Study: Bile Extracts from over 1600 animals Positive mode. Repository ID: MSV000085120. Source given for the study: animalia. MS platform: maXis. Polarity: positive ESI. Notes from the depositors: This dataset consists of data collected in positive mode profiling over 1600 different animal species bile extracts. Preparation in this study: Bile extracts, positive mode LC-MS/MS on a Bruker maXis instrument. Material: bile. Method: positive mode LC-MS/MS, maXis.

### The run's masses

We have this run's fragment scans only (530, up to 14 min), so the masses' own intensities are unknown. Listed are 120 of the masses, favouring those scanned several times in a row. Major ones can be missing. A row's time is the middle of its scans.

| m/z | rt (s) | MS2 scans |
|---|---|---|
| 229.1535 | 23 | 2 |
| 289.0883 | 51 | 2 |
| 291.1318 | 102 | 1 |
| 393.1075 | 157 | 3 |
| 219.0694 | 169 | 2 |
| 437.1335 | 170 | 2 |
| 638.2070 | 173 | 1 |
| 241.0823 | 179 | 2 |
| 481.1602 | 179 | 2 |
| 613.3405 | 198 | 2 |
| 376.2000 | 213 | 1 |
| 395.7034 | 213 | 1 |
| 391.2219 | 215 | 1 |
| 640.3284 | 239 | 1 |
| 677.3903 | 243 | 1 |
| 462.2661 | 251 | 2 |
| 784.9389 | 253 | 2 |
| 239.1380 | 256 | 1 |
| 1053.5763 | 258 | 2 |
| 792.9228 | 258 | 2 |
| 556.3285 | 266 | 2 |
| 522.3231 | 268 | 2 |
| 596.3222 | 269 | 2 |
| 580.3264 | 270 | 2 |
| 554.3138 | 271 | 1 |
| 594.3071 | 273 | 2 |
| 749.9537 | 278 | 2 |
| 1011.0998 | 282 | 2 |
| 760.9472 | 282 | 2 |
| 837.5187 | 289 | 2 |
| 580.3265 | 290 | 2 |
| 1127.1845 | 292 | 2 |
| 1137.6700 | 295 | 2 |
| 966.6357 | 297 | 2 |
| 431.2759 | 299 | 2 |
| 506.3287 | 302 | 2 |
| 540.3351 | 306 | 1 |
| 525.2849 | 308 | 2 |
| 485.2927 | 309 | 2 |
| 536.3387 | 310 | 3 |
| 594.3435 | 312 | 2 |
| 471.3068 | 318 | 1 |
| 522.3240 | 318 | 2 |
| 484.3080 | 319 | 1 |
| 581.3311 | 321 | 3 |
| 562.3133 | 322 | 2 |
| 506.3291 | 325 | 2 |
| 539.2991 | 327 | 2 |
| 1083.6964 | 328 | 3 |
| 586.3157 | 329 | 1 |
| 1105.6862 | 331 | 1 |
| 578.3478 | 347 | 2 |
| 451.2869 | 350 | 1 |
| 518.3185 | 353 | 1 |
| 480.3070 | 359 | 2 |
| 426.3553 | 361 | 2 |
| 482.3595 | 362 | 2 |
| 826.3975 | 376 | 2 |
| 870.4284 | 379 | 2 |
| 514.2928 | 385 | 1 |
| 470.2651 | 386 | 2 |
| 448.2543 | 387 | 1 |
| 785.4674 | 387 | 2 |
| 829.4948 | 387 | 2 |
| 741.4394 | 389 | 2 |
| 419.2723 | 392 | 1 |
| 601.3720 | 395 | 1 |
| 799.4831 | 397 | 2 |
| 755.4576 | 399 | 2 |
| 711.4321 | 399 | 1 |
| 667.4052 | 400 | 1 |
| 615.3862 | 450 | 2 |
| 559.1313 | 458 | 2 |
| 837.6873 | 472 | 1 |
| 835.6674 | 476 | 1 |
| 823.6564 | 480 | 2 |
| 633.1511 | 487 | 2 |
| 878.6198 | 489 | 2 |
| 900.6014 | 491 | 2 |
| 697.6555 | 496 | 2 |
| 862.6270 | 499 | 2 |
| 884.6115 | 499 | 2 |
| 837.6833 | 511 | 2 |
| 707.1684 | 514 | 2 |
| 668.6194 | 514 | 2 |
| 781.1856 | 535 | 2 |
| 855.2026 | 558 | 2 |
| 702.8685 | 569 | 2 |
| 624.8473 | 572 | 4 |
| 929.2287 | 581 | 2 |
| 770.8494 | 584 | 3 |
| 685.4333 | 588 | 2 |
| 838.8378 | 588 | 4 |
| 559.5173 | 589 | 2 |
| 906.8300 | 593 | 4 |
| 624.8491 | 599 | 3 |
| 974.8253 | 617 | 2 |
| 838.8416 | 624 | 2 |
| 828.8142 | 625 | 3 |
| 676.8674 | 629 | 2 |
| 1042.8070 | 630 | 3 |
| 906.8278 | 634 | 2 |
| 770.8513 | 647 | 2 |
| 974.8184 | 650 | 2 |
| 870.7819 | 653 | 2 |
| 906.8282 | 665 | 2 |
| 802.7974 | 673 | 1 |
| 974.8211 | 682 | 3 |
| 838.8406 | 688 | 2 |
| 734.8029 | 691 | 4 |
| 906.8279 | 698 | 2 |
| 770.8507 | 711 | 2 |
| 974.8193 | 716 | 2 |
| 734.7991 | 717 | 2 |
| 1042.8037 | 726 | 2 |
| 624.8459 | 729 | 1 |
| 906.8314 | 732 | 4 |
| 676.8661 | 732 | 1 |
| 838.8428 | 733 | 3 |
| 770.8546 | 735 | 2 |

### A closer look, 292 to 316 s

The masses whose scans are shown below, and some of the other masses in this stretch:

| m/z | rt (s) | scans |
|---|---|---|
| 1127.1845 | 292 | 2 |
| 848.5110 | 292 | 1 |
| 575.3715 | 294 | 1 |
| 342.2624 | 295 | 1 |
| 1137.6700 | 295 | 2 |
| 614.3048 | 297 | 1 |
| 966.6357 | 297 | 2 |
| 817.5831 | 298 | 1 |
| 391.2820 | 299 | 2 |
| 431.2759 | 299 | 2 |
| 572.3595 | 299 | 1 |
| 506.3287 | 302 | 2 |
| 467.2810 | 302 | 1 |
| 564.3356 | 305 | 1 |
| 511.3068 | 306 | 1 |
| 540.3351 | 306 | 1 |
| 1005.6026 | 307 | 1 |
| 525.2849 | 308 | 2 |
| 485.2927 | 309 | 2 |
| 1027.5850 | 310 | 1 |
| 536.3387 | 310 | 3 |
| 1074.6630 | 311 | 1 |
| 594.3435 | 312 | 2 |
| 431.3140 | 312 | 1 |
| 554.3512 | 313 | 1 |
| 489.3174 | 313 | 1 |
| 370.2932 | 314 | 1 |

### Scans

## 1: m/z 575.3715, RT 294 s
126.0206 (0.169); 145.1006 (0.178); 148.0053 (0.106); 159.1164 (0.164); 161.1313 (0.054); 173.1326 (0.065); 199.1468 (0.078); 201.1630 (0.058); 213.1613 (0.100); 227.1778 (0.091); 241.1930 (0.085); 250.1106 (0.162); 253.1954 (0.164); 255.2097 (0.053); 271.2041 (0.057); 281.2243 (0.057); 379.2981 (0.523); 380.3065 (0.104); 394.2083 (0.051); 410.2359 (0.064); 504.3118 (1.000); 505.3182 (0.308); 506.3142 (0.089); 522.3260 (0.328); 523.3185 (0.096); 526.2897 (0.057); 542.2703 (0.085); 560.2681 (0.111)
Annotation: C29H55N2O7S+; most likely C29H51NO7S as [M+NH4]+. No structure assigned. (p = 0.97).
Assigned peaks:
  m/z 126.0206 C2H8NO3S+
  m/z 145.1006 C11H13+
  m/z 148.0053 C4H6NO3S+
  m/z 159.1164 C12H15+
  m/z 161.1313 C12H17+
  m/z 173.1326 C13H17+
  m/z 199.1468 C15H19+
  m/z 201.1630 C15H21+
  m/z 227.1778 C17H23+
  m/z 250.1106 C10H20NO4S+
  m/z 253.1954 C19H25+
  m/z 255.2097 C19H27+
  m/z 271.2041 C19H27O+
  m/z 504.3118 C29H46NO4S+
  m/z 505.3182 C26H49O7S+ loss of C3H6N2
  m/z 522.3260 C29H48NO5S+ loss of 2 H2O + NH3
  m/z 523.3185 C28H47N2O5S+
Ranked candidates for C29H51NO7S [M+NH4]+:
  0.47 CC(CCCC(C)C1CCC2C3C(O)CC4CC(O)CCC4(C)C3CC(O)C12C)C(=O)NCCS(=O)(=O)O
  0.53 none of these

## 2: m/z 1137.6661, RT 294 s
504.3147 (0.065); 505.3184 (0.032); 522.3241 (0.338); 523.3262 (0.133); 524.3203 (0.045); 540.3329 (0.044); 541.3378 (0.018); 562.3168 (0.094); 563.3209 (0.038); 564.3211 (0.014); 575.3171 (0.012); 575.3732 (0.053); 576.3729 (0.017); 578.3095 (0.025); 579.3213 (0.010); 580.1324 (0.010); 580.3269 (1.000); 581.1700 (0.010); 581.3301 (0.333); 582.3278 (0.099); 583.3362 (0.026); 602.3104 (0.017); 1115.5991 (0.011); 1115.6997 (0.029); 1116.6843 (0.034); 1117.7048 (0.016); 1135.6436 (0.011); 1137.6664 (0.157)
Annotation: Appears at about the same time as scan 1, and the two masses fit one molecule, C29H51NO7S, as [M+NH4]+ there and [2M+Na]+ here. That would make the ion C58H102N2NaO14S2+.

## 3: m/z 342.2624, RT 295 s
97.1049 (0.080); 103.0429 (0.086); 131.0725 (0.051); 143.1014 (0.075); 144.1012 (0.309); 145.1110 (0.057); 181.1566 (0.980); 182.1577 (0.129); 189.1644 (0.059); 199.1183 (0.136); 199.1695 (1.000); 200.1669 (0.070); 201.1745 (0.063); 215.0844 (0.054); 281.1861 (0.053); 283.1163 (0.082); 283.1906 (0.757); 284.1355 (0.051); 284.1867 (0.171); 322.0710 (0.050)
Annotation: Mass differences fit C3H9N to 283.1906. Tentative formulas, best first: C19H36NO4+ 0.68. If C19H36NO4+: peaks explained: 284.1867 C15H26NO4+, 283.1906 C16H27O4+, 199.1695 C12H23O2+, 181.1566 C12H21O+, 144.1012 C7H14NO2+.

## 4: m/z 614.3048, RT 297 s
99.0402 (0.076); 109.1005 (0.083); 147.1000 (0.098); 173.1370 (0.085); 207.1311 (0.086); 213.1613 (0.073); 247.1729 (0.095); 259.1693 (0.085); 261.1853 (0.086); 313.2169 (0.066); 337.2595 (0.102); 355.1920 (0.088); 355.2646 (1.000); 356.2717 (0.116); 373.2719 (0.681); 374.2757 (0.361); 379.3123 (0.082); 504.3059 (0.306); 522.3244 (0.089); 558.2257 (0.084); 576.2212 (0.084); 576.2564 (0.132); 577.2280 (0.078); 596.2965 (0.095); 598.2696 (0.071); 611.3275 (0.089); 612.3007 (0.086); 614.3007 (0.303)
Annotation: Unknown.

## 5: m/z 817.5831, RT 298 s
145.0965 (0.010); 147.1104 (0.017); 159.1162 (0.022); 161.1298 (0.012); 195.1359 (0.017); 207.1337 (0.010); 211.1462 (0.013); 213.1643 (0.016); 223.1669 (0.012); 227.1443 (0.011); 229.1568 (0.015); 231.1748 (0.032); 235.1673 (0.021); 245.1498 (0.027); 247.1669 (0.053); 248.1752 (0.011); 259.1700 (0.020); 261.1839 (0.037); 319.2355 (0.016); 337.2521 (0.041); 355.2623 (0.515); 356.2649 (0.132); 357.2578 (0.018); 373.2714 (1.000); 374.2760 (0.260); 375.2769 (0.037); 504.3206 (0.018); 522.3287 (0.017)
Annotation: Ion formula C48H81O10+; adduct and structure open. (p = 1.00).
Assigned peaks:
  m/z 247.1669 C16H23O2+
  m/z 337.2521 C24H33O+
  m/z 355.2623 C24H35O2+
  m/z 373.2714 C24H37O3+

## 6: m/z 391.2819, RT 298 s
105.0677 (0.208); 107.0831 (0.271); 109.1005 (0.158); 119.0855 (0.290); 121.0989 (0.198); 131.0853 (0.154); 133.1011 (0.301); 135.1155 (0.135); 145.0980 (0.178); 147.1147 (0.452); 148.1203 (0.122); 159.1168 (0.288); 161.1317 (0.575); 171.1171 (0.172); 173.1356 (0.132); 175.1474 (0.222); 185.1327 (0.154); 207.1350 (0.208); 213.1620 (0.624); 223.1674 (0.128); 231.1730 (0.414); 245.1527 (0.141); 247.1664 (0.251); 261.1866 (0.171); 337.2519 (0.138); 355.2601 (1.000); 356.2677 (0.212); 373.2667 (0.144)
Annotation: C24H39O4+; most likely C24H38O4 as [M+H]+. No structure assigned. (p = 0.78).
Assigned peaks:
  m/z 109.1005 C8H13+
  m/z 119.0855 C9H11+
  m/z 131.0853 C10H11+
  m/z 133.1011 C10H13+
  m/z 135.1155 C10H15+
  m/z 159.1168 C12H15+
  m/z 161.1317 C12H17+
  m/z 171.1171 C13H15+
  m/z 175.1474 C13H19+
  m/z 185.1327 C14H17+
  m/z 213.1620 C16H21+
  m/z 223.1674 C14H23O2+
  m/z 231.1730 C16H23O+
  m/z 245.1527 C16H21O2+
  m/z 261.1866 C17H25O2+
  m/z 337.2519 C24H33O+ loss of 3 H2O
  m/z 355.2601 C24H35O2+ loss of 2 H2O
Ranked candidates:
  0.16 CC(CCC(=O)O)C1CCC2C3CC(=O)C4CC(O)CCC4(C)C3CCC12C as [M+H]+
  0.06 3beta,7beta-Dihydroxychol-5-en-24-oic Acid, CC(CCC(=O)O)C1CCC2C3C(O)C=C4CC(O)CCC4(C)C3CCC12C as [M+H]+
  0.04 Muricholic acid, CC(CCC(=O)O)C1CCC2C3C(O)C(O)C4CC(O)CCC4(C)C3CCC12C as [M+H-H2O]+
  0.04 12alpha-hydroxy-3-oxo-5beta-cholan-24-oate, CC(CCC(=O)O)C1CCC2C3CCC4CC(=O)CCC4(C)C3CC(O)C12C as [M+H]+
  0.70 none of these

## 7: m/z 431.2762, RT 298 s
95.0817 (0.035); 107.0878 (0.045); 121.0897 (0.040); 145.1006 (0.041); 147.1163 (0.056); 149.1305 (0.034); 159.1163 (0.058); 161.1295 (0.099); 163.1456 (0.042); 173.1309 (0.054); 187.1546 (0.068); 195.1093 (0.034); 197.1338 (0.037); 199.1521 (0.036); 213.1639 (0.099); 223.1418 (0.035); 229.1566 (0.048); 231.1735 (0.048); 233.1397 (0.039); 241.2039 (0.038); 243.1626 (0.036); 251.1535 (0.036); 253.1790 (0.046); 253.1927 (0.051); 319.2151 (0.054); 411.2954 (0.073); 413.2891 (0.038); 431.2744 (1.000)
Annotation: Ion formula C24H40NaO5+; adduct and structure open. This scan alone may not settle the call.

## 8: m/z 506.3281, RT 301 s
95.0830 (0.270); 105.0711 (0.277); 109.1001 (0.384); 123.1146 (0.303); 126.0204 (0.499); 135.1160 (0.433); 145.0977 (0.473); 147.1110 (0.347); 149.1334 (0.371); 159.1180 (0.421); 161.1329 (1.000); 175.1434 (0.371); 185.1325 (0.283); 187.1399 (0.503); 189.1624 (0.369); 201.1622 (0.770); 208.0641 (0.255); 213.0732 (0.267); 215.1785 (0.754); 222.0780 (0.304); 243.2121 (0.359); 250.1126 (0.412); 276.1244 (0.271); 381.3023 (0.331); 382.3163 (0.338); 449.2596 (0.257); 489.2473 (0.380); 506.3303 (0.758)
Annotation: Best ion formula, uncertain: C29H48NO4S+. (p = 0.80).
Assigned peaks:
  m/z 105.0711 C8H9+
  m/z 109.1001 C8H13+
  m/z 126.0204 C2H8NO3S+
  m/z 135.1160 C10H15+
  m/z 149.1334 C11H17+
  m/z 159.1180 C12H15+
  m/z 161.1329 C12H17+
  m/z 185.1325 C14H17+
  m/z 189.1624 C14H21+
  m/z 201.1622 C15H21+
  m/z 208.0641 C7H14NO4S+
  m/z 213.0732 C14H13S+
  m/z 215.1785 C16H23+
  m/z 222.0780 C8H16NO4S+
  m/z 250.1126 C10H20NO4S+
  m/z 382.3163 C23H44NOS+
  m/z 506.3303 C29H48NO4S+ (precursor)

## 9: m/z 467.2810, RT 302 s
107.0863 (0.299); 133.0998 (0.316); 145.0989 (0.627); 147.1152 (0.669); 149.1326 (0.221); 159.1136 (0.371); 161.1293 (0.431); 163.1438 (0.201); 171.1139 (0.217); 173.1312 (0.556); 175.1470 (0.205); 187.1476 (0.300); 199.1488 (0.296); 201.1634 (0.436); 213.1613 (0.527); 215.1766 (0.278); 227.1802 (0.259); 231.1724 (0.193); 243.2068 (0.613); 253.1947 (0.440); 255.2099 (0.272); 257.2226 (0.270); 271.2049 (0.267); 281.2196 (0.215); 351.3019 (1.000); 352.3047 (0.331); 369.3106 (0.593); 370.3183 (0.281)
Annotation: Best ion formula, uncertain: C26H43O5S+. This scan alone may not settle the call. Some main peaks are unassigned, so the spectrum may be mixed.

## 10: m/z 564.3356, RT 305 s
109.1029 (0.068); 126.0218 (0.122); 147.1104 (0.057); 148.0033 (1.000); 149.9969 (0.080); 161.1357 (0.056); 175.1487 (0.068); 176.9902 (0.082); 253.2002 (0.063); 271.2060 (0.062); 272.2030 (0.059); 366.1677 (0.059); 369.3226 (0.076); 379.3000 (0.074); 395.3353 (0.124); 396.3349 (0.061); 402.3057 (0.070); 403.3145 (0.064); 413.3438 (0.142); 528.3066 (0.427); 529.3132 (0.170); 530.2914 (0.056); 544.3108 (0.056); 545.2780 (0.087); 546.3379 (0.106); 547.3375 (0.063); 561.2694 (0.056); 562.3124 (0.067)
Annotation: C29H51NNaO6S+; most likely C29H51NO6S as [M+Na]+. No structure assigned. This scan alone may not settle the call. (p = 0.91).
Assigned peaks:
  m/z 126.0218 C2H8NO3S+
  m/z 149.9969 C5H5NNaOS+
  m/z 161.1357 C9H21S+
  m/z 175.1487 C13H19+
  m/z 366.1677 C17H29NNaO4S+
  m/z 395.3353 C25H47OS+
  m/z 402.3057 C22H44NO3S+
  m/z 403.3145 C24H44NaO3+
Ranked candidates for C29H51NO6S [M+Na]+:
  0.29 3alpha,7alpha-dihydroxy-5beta-cholestan-26-oyl taurine, CC(CCCC(C)C1CCC2C3C(O)CC4CC(O)CCC4(C)C3CCC12C)C(=O)NCCS(=O)(=O)O
  0.03 CC(CCCCCC(=O)NCCS(=O)(=O)O)C1CCC2C3CCC4CC(O)CCC4(C)C3CC(O)C12C (in silico)
  0.68 none of these

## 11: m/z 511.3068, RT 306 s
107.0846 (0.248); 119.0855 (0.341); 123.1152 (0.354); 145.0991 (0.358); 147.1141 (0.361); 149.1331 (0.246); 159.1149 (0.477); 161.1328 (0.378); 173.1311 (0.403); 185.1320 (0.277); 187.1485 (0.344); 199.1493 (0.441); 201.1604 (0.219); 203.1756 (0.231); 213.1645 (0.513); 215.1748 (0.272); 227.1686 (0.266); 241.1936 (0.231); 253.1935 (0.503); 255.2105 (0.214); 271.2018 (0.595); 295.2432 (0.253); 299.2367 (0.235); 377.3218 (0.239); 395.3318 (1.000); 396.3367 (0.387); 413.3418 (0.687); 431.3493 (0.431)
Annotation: C28H47O6S+; most likely C28H50O8S as [M+H-2H2O]+. No structure assigned. (p = 0.76).
Assigned peaks:
  m/z 107.0846 C8H11+
  m/z 119.0855 C9H11+
  m/z 123.1152 C9H15+
  m/z 149.1331 C11H17+
  m/z 161.1328 C12H17+
  m/z 173.1311 C13H17+
  m/z 185.1320 C14H17+
  m/z 187.1485 C14H19+
  m/z 213.1645 C16H21+
  m/z 241.1936 C18H25+
  m/z 253.1935 C19H25+
  m/z 255.2105 C19H27+
  m/z 299.2367 C21H31O+
  m/z 395.3318 C25H47OS+
  m/z 413.3418 C28H45O2+ loss of H2O4S
  m/z 431.3493 C28H47O3+ loss of SO3
Ranked candidates for C28H50O8S [M+H-2H2O]+:
  0.11 CC(CCC(C)C(C)(O)COS(=O)(=O)O)C1CCC2C3C(O)CC4CC(O)CCC4(C)C3CC(O)C12C (in silico)
  0.89 none of these

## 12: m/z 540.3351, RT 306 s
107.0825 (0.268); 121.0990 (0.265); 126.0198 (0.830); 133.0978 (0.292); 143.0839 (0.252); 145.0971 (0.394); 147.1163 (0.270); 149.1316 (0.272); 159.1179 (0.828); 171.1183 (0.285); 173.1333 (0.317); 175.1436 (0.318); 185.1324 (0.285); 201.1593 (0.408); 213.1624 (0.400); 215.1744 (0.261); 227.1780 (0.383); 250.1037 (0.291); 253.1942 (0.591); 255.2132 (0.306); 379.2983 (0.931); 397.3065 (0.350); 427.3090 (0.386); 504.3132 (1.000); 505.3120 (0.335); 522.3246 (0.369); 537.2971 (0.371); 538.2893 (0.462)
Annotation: Ion formula C29H50NO6S+; adduct and structure open. (p = 0.99).
Assigned peaks:
  m/z 126.0198 C5H4NO3+
  m/z 143.0839 C11H11+
  m/z 147.1163 C11H15+
  m/z 149.1316 C11H17+
  m/z 159.1179 C12H15+
  m/z 171.1183 C10H19S+
  m/z 173.1333 C13H17+
  m/z 185.1324 C14H17+
  m/z 213.1624 C16H21+
  m/z 227.1780 C17H23+
  m/z 253.1942 C19H25+
  m/z 255.2132 C16H31S+
  m/z 379.2983 C27H39O+
  m/z 397.3065 C27H41O2+
  m/z 504.3132 C29H46NO4S+ loss of 2 H2O
  m/z 522.3246 C29H48NO5S+ loss of H2O
Ranked candidates for C29H51NO7S [M+H-H2O]+:
  0.25 CC(CCCC(C)C1CCC2C3C(O)CC4CC(O)CCC4(C)C3CC(O)C12C)C(=O)NCCS(=O)(=O)O
  0.75 none of these

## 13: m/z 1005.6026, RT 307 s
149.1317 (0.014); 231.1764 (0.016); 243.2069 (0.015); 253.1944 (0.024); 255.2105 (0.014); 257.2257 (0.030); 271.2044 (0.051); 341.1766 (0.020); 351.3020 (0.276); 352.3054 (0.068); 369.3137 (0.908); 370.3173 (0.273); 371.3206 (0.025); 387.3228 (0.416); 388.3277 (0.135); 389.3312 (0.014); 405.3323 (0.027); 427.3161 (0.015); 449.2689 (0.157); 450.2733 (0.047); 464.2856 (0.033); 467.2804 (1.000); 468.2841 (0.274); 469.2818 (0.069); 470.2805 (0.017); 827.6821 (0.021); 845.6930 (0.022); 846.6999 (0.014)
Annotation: C52H93O14S2+; most likely C26H46O7S as [2M+H]+. No structure assigned. Another ion of the same compound would help confirm this. (p = 0.81).
Assigned peaks:
  m/z 271.2044 C19H27O+
  m/z 351.3020 C26H39+
  m/z 369.3137 C26H41O+
  m/z 387.3228 C26H43O2+

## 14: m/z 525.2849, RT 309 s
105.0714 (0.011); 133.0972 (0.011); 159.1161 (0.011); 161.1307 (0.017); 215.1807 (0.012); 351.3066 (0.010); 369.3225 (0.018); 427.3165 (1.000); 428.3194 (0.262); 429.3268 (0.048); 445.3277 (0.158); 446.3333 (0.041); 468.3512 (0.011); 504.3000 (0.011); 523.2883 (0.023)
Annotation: C26H46NaO7S+; most likely C26H46O7S as [M+Na]+. No structure assigned. (p = 0.97).
Assigned peaks:
  m/z 427.3165 C26H44NaO3+ loss of H2O4S
  m/z 445.3277 C26H46NaO4+ loss of SO3

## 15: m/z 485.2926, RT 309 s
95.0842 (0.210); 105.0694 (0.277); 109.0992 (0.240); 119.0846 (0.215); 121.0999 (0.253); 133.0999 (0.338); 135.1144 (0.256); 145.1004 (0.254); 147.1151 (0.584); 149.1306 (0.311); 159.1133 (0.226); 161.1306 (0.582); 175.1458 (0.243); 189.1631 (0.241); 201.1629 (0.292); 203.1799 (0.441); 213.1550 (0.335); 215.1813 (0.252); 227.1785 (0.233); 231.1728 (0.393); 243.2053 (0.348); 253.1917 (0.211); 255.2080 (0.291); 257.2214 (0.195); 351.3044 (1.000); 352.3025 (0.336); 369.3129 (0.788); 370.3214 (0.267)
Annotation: Elutes with scan 13, and together they fit one molecule, C26H46O7S, as [2M+H]+ there and [M+H-H2O]+ here. That would make the ion C26H45O6S+.

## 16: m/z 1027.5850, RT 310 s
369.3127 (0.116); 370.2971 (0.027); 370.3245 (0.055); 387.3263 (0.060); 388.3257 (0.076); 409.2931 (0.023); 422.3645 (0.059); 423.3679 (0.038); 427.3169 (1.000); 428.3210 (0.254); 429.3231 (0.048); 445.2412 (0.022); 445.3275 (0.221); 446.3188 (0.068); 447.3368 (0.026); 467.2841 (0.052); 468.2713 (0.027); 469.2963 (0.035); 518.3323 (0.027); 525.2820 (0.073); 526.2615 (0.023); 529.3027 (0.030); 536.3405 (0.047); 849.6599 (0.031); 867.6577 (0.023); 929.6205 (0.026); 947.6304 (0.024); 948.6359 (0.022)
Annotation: Appears at about the same time as scan 13, and together they fit one molecule, C26H46O7S, as [2M+H]+ there and [2M+Na]+ here. The ion is then C52H92NaO14S2+.

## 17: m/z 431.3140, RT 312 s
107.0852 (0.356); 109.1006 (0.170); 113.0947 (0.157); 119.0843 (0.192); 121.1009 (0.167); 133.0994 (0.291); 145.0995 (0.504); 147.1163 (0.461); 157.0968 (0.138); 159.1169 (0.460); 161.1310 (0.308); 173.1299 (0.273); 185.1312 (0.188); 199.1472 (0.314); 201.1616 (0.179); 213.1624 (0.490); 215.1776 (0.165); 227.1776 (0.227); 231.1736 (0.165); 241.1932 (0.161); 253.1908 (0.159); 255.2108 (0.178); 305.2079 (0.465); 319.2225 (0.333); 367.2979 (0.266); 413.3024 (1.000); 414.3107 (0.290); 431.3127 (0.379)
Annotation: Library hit: CC(CCCC(CO)C(=O)O)C1CCC2C3C(O)CC4CC(O)CCC4(C)C3CC(O)C12C; C27H46O6; [M+H-2H2O]+.
Assigned peaks:
  m/z 107.0852 C8H11+
  m/z 109.1006 C8H13+
  m/z 119.0843 C9H11+
  m/z 121.1009 C9H13+
  m/z 133.0994 C10H13+
  m/z 145.0995 C11H13+
  m/z 147.1163 C11H15+
  m/z 159.1169 C12H15+
  m/z 161.1310 C12H17+
  m/z 185.1312 C14H17+
  m/z 199.1472 C15H19+
  m/z 201.1616 C15H21+
  m/z 213.1624 C16H21+
  m/z 215.1776 C16H23+
  m/z 227.1776 C17H23+
  m/z 231.1736 C16H23O+
  m/z 241.1932 C18H25+
  m/z 255.2108 C19H27+
  m/z 305.2079 C19H29O3+
  m/z 413.3024 C27H41O3+ loss of H2O
  m/z 431.3127 C27H43O4+ (precursor)

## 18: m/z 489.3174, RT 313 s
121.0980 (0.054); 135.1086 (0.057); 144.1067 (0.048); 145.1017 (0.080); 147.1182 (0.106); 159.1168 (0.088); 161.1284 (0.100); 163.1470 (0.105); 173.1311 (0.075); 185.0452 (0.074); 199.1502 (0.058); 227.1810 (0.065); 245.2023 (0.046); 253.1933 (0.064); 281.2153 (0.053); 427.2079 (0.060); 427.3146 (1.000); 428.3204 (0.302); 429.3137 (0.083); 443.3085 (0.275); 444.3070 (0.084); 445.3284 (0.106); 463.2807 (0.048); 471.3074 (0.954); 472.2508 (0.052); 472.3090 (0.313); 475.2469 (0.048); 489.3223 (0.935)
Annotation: C27H46NaO6+; most likely C27H46O6 as [M+Na]+. No structure assigned. (p = 0.92).
Assigned peaks:
  m/z 145.1017 C11H13+
  m/z 159.1168 C12H15+
  m/z 185.0452 C8H9O5+
  m/z 227.1810 C17H23+
  m/z 427.3146 C26H44NaO3+ loss of CH2O3
  m/z 443.3085 C26H44NaO4+ loss of CH2O2
  m/z 445.3284 C26H46NaO4+ loss of CO2
  m/z 471.3074 C27H44NaO5+ loss of H2O
  m/z 489.3223 C27H46NaO6+ (precursor)
Ranked candidates for C27H46O6 [M+Na]+:
  0.07 CC(CCC(O)C(C)C(=O)O)C1CCC2C3C(O)CC4CC(O)CCC4(C)C3CC(O)C12C
  0.05 CC(CCCC(C)(O)C(=O)O)C1CCC2C3C(O)CC4CC(O)CCC4(C)C3CC(O)C12C
  0.88 none of these

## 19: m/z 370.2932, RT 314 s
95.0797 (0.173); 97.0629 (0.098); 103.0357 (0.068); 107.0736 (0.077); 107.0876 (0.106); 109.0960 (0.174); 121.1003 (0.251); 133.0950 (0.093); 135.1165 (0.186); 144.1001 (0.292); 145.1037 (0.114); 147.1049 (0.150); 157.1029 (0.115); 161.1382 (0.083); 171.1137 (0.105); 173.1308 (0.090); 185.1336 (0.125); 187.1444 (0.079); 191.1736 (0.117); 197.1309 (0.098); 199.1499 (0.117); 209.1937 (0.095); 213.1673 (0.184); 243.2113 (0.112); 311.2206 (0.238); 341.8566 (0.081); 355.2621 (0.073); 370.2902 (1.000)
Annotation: Mass differences fit C3H9N to 311.2206. By mass alone: 161.1382 C6H17N4O+.

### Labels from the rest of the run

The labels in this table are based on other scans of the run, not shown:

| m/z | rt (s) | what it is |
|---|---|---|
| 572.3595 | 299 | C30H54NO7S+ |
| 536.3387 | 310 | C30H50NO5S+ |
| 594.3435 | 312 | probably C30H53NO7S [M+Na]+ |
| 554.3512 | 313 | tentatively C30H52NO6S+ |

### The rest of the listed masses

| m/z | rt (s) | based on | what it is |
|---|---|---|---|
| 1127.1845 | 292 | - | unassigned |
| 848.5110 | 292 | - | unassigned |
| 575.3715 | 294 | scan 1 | probably C29H51NO7S [M+NH4]+ |
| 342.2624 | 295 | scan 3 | unassigned |
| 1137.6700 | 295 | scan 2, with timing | probably [2M+Na]+ of the molecule that gives 575.3715 (C29H51NO7S) |
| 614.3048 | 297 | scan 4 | unassigned |
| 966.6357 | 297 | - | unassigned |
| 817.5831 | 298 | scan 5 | C48H81O10+ |
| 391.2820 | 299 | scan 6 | probably C24H38O4 [M+H]+ |
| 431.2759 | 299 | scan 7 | probably C24H40NaO5+ |
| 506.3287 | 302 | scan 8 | tentatively C29H48NO4S+ |
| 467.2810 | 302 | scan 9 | tentatively C26H43O5S+ (the spectrum may be mixed) |
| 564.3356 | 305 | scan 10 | probably C29H51NO6S [M+Na]+ |
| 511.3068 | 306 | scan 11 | probably C28H50O8S [M+H-2H2O]+ |
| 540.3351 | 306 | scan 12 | C29H50NO6S+ |
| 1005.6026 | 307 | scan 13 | probably C26H46O7S [2M+H]+ |
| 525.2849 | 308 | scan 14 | probably C26H46O7S [M+Na]+ |
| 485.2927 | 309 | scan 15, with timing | probably [M+H-H2O]+ of the molecule that gives 1005.6026 (C26H46O7S) |
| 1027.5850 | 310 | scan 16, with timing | probably [2M+Na]+ of the molecule that gives 525.2849 (C26H46O7S) |
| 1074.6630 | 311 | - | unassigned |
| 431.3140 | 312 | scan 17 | putatively CC(CCCC(CO)C(=O)O)C1CCC2C3C(O)CC4CC(O)CCC4(C)C3CC(O)C12C, C27H46O6 [M+H-2H2O]+ |
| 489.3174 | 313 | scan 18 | probably C27H46O6 [M+Na]+ |
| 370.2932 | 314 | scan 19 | unassigned |

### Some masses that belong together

- At 294 s, 2 masses probably come from one molecule, C29H51NO7S: 575.3715 [M+NH4]+ and 1137.6700 [2M+Na]+.
- At 307 s, 2 masses probably come from one molecule, C26H46O7S: 1005.6026 [2M+H]+ and 485.2927 [M+H-H2O]+.
- At 308 s, 2 masses probably come from one molecule, C26H46O7S: 525.2849 [M+Na]+ and 1027.5850 [2M+Na]+.